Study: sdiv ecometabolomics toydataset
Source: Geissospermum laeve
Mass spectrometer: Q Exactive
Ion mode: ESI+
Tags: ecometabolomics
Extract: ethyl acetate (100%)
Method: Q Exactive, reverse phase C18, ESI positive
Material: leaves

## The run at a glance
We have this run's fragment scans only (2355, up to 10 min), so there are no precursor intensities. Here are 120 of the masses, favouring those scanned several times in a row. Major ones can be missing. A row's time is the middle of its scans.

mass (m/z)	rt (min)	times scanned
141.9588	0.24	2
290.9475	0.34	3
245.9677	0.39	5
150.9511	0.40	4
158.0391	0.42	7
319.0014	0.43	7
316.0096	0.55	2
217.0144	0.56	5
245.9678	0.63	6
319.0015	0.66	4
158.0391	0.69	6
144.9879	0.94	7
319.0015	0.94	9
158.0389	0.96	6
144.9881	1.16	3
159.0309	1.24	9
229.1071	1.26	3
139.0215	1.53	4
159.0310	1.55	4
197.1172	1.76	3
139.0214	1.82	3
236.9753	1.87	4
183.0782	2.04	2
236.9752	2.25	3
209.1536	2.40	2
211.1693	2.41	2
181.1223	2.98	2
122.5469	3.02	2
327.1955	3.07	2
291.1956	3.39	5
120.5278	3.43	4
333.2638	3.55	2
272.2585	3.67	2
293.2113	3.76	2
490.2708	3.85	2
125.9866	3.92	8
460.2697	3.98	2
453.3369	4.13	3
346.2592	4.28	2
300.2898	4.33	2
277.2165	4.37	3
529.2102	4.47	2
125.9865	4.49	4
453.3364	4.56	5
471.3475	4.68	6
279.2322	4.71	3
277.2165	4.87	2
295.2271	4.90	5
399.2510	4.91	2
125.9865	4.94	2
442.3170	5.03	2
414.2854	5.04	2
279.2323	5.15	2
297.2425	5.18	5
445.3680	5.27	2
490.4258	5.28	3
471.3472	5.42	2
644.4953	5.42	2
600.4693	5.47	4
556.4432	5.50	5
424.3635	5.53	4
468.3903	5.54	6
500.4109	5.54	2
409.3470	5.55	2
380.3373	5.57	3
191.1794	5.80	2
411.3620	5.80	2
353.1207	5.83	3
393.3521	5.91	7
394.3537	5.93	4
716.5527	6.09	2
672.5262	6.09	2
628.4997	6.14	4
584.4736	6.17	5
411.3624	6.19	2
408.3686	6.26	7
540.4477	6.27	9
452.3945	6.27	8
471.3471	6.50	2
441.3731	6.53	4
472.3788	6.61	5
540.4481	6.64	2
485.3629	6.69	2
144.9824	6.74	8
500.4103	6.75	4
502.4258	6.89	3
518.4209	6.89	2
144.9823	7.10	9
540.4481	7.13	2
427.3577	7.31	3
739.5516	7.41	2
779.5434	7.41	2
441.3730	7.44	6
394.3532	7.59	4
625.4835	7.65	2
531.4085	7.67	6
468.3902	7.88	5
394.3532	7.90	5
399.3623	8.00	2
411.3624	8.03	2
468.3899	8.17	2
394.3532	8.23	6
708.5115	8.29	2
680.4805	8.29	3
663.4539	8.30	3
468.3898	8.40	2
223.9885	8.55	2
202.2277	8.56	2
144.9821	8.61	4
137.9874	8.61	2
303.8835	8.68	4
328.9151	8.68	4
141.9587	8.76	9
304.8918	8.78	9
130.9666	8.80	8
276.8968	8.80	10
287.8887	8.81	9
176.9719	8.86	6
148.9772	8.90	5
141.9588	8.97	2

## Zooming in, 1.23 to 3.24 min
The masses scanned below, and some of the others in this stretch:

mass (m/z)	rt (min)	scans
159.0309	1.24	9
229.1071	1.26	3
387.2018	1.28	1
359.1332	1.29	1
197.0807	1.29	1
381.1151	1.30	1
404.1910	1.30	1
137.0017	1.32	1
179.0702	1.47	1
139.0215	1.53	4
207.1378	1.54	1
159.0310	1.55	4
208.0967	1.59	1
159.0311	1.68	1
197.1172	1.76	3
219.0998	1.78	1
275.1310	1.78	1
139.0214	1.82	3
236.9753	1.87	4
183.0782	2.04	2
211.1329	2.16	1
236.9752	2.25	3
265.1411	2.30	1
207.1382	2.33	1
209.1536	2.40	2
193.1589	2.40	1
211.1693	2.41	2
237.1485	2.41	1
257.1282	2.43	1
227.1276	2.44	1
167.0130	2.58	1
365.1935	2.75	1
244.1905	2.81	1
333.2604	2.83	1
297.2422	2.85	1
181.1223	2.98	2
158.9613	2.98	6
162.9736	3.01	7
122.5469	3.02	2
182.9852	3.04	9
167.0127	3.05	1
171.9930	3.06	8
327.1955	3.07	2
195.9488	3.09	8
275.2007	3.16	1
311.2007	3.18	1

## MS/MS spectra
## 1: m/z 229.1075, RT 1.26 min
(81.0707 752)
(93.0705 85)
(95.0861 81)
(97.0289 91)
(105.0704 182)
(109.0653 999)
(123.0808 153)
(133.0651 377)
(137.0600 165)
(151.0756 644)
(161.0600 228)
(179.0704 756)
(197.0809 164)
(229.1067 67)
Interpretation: Ion formula C11H17O5+; adduct and structure open. (p = 1.00).
Assigned peaks:
- 81.0707 C6H9+
- 93.0705 C7H9+
- 95.0861 C7H11+
- 97.0289 C5H5O2+
- 105.0704 C8H9+
- 109.0653 C7H9O+
- 123.0808 C8H11O+
- 133.0651 C9H9O+
- 137.0600 C8H9O2+ (loss of C3H8O3)
- 151.0756 C9H11O2+ (loss of C2H6O3)
- 161.0600 C10H9O2+
- 179.0704 C10H11O3+
- 197.0809 C10H13O4+ (loss of CH4O)
- 229.1067 precursor

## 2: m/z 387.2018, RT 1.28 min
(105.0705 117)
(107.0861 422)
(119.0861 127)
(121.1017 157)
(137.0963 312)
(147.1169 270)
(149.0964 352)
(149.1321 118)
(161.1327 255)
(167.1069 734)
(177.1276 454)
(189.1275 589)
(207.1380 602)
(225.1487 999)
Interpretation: Ion C19H31O8+, likely [M+H]+ of C19H30O8; structure open. (p = 0.96).
Assigned peaks:
- 105.0705 C8H9+
- 107.0861 C8H11+
- 119.0861 C9H11+
- 121.1017 C9H13+
- 137.0963 C9H13O+
- 147.1169 C11H15+
- 149.0964 C10H13O+
- 149.1321 C11H17+
- 161.1327 C12H17+
- 167.1069 C10H15O2+
- 177.1276 C12H17O+
- 189.1275 C13H17O+
- 207.1380 C13H19O2+
- 225.1487 C13H21O3+

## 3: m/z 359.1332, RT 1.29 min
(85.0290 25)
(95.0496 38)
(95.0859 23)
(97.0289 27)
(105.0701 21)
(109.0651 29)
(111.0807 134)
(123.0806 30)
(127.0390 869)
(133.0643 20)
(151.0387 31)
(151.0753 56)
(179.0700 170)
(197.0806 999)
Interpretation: [M+H]+, C16H22O9, O1C(CO)C(O)C(O)C(O)C1OC1OC=C2C(=O)OCCC2C1C=C, sweroside [level 2] Isomers are not excluded.
Assigned peaks:
- 85.0290 C4H5O2+
- 95.0496 C6H7O+
- 95.0859 C7H11+
- 97.0289 C5H5O2+
- 105.0701 C8H9+
- 109.0651 C7H9O+
- 111.0807 C7H11O+
- 123.0806 C8H11O+
- 127.0390 C6H7O3+
- 133.0643 C9H9O+
- 151.0387 C8H7O3+
- 151.0753 C9H11O2+
- 179.0700 C10H11O3+
- 197.0806 C10H13O4+

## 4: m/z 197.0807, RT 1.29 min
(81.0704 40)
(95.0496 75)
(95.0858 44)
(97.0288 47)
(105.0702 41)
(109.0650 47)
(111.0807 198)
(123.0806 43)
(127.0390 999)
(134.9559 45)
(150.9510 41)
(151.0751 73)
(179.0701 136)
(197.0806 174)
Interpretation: Ion formula C10H13O4+; adduct and structure open. (p = 1.00).
Assigned peaks:
- 95.0496 C6H7O+
- 95.0858 C7H11+
- 97.0288 C5H5O2+
- 105.0702 C8H9+ (loss of C2H4O4)
- 109.0650 C7H9O+ (loss of C3H4O3)
- 111.0807 C7H11O+ (loss of C3H2O3)
- 123.0806 C8H11O+ (loss of C2H2O3)
- 127.0390 C6H7O3+ (loss of C4H6O)
- 151.0751 C9H11O2+ (loss of CH2O2)
- 179.0701 C10H11O3+ (loss of H2O)
- 197.0806 precursor

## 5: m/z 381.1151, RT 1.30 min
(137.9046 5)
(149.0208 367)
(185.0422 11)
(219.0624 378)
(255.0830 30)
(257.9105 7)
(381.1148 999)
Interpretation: Comes out with scan 3, and together they fit one molecule, C16H22O9, as [M+H]+ there and [M+Na]+ here. Tentatively sweroside, C=CC1C(OC2OC(CO)C(O)C(O)C2O)OC=C2C(=O)OCCC21 or a related isomer (C16H22O9, [M+Na]+). (p = 0.57).
Assigned peaks:
- 149.0208 C6H6NaO3+
- 219.0624 C10H12NaO4+
- 255.0830 C10H16NaO6+
- 381.1148 precursor

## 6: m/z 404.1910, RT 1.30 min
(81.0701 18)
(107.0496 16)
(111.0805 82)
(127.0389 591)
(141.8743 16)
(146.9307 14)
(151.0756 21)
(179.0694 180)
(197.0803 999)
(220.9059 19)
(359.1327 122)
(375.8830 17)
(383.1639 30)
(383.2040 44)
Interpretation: Best ion formula, uncertain: C18H30NO9+. (p = 0.56).
Assigned peaks:
- 111.0805 C7H11O+
- 127.0389 C6H7O3+
- 197.0803 C10H13O4+
- 359.1327 C16H23O9+ (loss of C2H7N)

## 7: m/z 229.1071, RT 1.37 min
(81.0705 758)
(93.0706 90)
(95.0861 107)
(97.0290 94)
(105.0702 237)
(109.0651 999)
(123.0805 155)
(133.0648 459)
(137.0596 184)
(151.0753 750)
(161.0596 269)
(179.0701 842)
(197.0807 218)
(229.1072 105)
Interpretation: Ion C11H17O5+, likely [M+H]+ of C11H16O5; structure open. (p = 0.97).
Assigned peaks:
- 81.0705 C6H9+
- 93.0706 C7H9+
- 95.0861 C7H11+
- 97.0290 C5H5O2+
- 105.0702 C8H9+
- 109.0651 C7H9O+
- 123.0805 C8H11O+
- 133.0648 C9H9O+
- 137.0596 C8H9O2+ (loss of C3H8O3)
- 151.0753 C9H11O2+ (loss of C2H6O3)
- 161.0596 C10H9O2+
- 179.0701 C10H11O3+
- 197.0807 C10H13O4+ (loss of CH4O)
- 229.1072 precursor
Chance of each structure for C11H16O5 [M+H]+:
- COC(=O)C1C(O)OC2OCC3CCC1C32, p=19%
- loganetin, COC(=O)C1=COC(O)C2C1CC(O)C2C, p=13%
- 7-Deoxy-10-hydroxyloganetin, COC(=O)C1=COC(O)C2C(CO)CCC12, p=4%
- not listed, p=64%

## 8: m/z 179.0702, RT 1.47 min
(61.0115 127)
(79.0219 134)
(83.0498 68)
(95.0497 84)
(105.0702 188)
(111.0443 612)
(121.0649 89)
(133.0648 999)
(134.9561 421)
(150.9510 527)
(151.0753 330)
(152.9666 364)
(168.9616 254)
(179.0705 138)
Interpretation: Ion C10H11O3+, likely [M+H]+ of C10H10O3; structure open. (p = 0.79).
Assigned peaks:
- 83.0498 C5H7O+ (loss of C5H4O2)
- 95.0497 C6H7O+ (loss of C4H4O2)
- 105.0702 C8H9+ (loss of C2H2O3)
- 111.0443 C6H7O2+ (loss of C4H4O)
- 121.0649 C8H9O+ (loss of C2H2O2)
- 133.0648 C9H9O+ (loss of CH2O2)
- 151.0753 C9H11O2+ (loss of CO)
- 179.0705 precursor

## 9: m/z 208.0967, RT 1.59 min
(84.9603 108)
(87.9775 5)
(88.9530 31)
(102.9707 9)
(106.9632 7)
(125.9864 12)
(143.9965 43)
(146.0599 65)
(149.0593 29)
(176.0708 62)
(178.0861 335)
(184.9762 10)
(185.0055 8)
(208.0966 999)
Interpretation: Precursor loses CH2O to 178.0861, CH4O to 176.0708.

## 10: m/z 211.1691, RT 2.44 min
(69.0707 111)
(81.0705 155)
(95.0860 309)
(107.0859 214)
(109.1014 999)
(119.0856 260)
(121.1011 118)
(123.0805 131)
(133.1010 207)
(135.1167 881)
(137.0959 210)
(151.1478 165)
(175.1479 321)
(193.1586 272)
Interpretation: Ion C13H23O2+, likely [M+H]+ of C13H22O2; structure open. (p = 0.83).
Assigned peaks:
- 69.0707 C5H9+
- 81.0705 C6H9+
- 95.0860 C7H11+
- 107.0859 C8H11+
- 109.1014 C8H13+
- 121.1011 C9H13+ (loss of C4H10O2)
- 123.0805 C8H11O+ (loss of C5H12O)
- 133.1010 C10H13+
- 135.1167 C10H15+ (loss of C3H8O2)
- 137.0959 C9H13O+ (loss of C4H10O)
- 151.1478 C11H19+ (loss of C2H4O2)
- 175.1479 C13H19+ (loss of 2 H2O)
- 193.1586 C13H21O+ (loss of H2O)

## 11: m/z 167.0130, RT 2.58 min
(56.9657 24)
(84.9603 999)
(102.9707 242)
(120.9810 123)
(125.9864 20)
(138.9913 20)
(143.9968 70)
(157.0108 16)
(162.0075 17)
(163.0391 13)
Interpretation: Reads as inorganic or metal-containing ion. (p = 0.80)

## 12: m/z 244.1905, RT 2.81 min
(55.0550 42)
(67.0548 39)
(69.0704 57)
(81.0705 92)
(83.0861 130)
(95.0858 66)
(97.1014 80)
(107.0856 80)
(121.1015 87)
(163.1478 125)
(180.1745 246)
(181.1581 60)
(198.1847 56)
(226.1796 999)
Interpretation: Ion C13H26NO3+, likely [M+H]+ of C13H25NO3; structure open. (p = 0.99). Class: Fatty Acyls.
Assigned peaks:
- 55.0550 C4H7+
- 69.0704 C5H9+
- 81.0705 C6H9+
- 83.0861 C6H11+
- 95.0858 C7H11+
- 97.1014 C7H13+
- 107.0856 C8H11+
- 121.1015 C9H13+
- 163.1478 C12H19+
- 180.1745 C12H22N+ (loss of CH2O2 + H2O)
- 181.1581 C12H21O+ (loss of CH5NO2)
- 198.1847 C12H24NO+ (loss of CH2O2)
- 226.1796 C13H24NO2+ (loss of H2O)
Chance of each structure for C13H25NO3 [M+H]+:
- 13-amino-13-oxotridecanoic acid, NC(=O)CCCCCCCCCCCC(=O)O (in silico), p=21%
- not listed, p=79%

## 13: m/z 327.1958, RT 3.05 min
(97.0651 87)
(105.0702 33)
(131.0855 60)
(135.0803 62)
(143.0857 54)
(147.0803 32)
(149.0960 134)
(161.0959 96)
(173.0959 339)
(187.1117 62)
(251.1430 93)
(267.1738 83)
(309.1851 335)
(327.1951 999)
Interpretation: Ion formula C21H27O3+; adduct and structure open. (p = 1.00).
Assigned peaks:
- 97.0651 C6H9O+
- 105.0702 C8H9+
- 131.0855 C10H11+
- 135.0803 C9H11O+
- 143.0857 C11H11+
- 147.0803 C10H11O+
- 149.0960 C10H13O+
- 161.0959 C11H13O+
- 173.0959 C12H13O+
- 187.1117 C13H15O+
- 251.1430 C18H19O+ (loss of C3H8O2)
- 267.1738 C19H23O+ (loss of C2H4O2)
- 309.1851 C21H25O2+ (loss of H2O)
- 327.1951 precursor

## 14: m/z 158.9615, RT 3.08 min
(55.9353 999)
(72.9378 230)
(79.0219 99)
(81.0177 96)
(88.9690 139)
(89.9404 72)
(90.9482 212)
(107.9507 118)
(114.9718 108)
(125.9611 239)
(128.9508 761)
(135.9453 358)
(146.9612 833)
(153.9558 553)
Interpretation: Reads as salt cluster ion. (p = 0.80)

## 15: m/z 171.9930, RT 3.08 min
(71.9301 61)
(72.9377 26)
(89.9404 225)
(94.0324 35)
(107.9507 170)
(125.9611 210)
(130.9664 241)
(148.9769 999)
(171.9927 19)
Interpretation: Reads as inorganic or metal-containing ion. (p = 0.80)

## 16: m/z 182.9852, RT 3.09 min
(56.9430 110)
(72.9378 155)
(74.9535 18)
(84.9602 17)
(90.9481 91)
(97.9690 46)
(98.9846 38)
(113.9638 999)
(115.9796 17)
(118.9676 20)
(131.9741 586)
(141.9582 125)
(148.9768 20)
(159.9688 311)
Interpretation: Reads as inorganic or metal-containing ion. (p = 0.80)

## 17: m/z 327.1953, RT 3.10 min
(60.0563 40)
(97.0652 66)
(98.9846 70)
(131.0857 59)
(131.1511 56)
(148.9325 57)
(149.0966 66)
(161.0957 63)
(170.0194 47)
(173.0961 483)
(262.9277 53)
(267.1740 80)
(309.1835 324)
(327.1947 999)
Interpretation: Best ion formula, uncertain: C21H27O3+. (p = 0.90). Class: Steroids and steroid derivatives.
Assigned peaks:
- 97.0652 C6H9O+
- 131.0857 C10H11+
- 149.0966 C10H13O+
- 161.0957 C11H13O+
- 173.0961 C12H13O+
- 267.1740 C19H23O+ (loss of C2H4O2)
- 327.1947 precursor
Chance of each structure:
- CC12C=CC(=O)C=C1CCC1C2C(O)CC2(C)C(C3CO3)C=CC12 as [M+H]+, p=17%
- Deprodone, CC(=O)C1(O)CCC2C3CCC4=CC(=O)C=CC4(C)C3C(O)CC21C as [M+H-H2O]+, p=10%
- CC(=O)OC1=C2C=CC3C(CCC4(C)C(=O)CCC34)C2(C)C=CC1 as [M+H]+, p=6%
- not listed, p=67%

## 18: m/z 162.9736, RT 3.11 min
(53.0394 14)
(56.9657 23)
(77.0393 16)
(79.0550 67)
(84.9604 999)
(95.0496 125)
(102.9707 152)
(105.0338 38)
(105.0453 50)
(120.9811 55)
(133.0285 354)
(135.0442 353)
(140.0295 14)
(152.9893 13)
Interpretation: Probably not a sample metabolite as such: calcium adduct ion, CaC3H7O3S+. (p = 0.60)

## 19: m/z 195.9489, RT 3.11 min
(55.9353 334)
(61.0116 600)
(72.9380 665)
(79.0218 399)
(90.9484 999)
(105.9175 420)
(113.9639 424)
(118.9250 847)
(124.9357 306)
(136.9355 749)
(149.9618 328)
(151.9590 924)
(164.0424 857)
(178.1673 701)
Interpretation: Reads as inorganic or metal-containing ion. (p = 0.80)

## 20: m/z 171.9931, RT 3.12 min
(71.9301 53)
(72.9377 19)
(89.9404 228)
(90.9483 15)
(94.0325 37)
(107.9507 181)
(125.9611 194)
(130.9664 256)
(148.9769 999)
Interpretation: Reads as inorganic or metal-containing ion. (p = 0.80)

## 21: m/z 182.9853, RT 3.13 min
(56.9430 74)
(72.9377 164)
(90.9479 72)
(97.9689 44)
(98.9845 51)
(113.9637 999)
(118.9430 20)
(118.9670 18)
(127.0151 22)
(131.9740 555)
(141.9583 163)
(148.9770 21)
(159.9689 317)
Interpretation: Reads as inorganic or metal-containing ion. (p = 0.80)

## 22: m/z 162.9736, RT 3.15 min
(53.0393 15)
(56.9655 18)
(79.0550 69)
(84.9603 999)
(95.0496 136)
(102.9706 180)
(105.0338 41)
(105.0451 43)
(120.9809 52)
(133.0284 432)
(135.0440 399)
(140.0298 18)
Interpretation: Probably not a sample metabolite as such: calcium adduct ion, CaC3H7O3S+. (p = 0.60)

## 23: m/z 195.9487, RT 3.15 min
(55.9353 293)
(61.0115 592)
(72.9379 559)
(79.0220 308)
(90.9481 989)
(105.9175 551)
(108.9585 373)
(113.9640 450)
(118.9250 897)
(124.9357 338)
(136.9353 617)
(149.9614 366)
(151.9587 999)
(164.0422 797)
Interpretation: Reads as inorganic or metal-containing ion. (p = 0.80)

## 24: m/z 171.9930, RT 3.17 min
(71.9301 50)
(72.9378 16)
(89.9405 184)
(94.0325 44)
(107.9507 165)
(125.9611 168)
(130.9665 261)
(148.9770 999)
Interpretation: Reads as inorganic or metal-containing ion. (p = 0.80)

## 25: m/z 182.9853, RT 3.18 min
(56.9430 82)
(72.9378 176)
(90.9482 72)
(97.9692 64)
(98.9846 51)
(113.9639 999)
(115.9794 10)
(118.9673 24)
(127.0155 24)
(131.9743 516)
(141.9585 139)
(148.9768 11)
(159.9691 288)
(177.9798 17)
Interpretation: Reads as inorganic or metal-containing ion. (p = 0.80)

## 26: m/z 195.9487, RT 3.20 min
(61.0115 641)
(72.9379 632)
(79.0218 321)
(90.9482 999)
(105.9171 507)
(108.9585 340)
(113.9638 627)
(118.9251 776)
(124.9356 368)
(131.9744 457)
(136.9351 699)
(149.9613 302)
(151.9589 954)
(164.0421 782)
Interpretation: Reads as inorganic or metal-containing ion. (p = 0.80)

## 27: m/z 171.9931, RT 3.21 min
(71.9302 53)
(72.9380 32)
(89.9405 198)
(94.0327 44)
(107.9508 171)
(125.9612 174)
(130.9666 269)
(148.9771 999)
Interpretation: Reads as inorganic or metal-containing ion. (p = 0.80)

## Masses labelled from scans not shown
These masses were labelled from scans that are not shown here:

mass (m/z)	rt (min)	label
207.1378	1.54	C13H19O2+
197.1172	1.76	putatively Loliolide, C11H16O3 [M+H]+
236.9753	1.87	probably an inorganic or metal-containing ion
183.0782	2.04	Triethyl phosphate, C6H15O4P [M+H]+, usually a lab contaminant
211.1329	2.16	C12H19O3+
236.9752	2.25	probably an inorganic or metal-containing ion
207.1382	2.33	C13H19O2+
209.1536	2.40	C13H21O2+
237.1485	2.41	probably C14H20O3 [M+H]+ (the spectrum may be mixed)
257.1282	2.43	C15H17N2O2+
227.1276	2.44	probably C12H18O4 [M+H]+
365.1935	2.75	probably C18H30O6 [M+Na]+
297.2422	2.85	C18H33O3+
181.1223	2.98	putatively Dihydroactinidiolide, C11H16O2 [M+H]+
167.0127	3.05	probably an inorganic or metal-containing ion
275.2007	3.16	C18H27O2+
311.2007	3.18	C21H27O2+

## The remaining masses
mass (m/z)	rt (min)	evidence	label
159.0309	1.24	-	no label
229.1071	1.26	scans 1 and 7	probably C11H16O5 [M+H]+
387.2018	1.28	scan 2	probably C19H30O8 [M+H]+
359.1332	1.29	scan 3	putatively sweroside or an isomer, C16H22O9 [M+H]+
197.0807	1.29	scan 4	C10H13O4+
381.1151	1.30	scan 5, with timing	probably [M+Na]+ of the molecule that gives 359.1332 (putatively sweroside or an isomer)
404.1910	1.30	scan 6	tentatively C18H30NO9+
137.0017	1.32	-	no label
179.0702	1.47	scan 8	probably C10H10O3 [M+H]+
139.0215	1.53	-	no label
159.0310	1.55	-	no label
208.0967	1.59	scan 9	no label
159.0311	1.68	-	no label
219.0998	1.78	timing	probably [M+Na]+ of the molecule that gives 197.1172 (putatively Loliolide)
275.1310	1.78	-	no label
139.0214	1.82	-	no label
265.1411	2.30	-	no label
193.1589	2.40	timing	probably [M+H-H2O]+ of the molecule that gives 211.1693 (C13H22O2)
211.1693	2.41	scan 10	probably C13H22O2 [M+H]+
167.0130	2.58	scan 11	probably an inorganic or metal-containing ion
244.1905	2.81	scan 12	probably C13H25NO3 [M+H]+
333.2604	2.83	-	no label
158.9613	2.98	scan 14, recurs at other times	probably a salt cluster ion (perhaps background, or a peak's tail)
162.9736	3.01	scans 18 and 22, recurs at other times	probably a calcium adduct ion (perhaps background, or a peak's tail)
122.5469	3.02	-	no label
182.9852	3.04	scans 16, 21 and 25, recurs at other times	probably an inorganic or metal-containing ion (perhaps background, or a peak's tail)
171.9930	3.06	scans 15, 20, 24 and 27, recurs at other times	probably an inorganic or metal-containing ion (perhaps background, or a peak's tail)
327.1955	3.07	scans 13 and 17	C21H27O3+
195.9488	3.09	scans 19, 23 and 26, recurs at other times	probably an inorganic or metal-containing ion (perhaps background, or a peak's tail)

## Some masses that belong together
- At 1.29 min, 2 masses probably come from one molecule, putatively sweroside or an isomer (C16H22O9): 359.1332 [M+H]+ and 381.1151 [M+Na]+.
- At 1.76 min, 2 masses probably come from one molecule, putatively Loliolide (C11H16O3): 197.1172 [M+H]+ and 219.0998 [M+Na]+.
- At 2.41 min, 2 masses probably come from one molecule, C13H22O2: 211.1693 [M+H]+ and 193.1589 [M+H-H2O]+.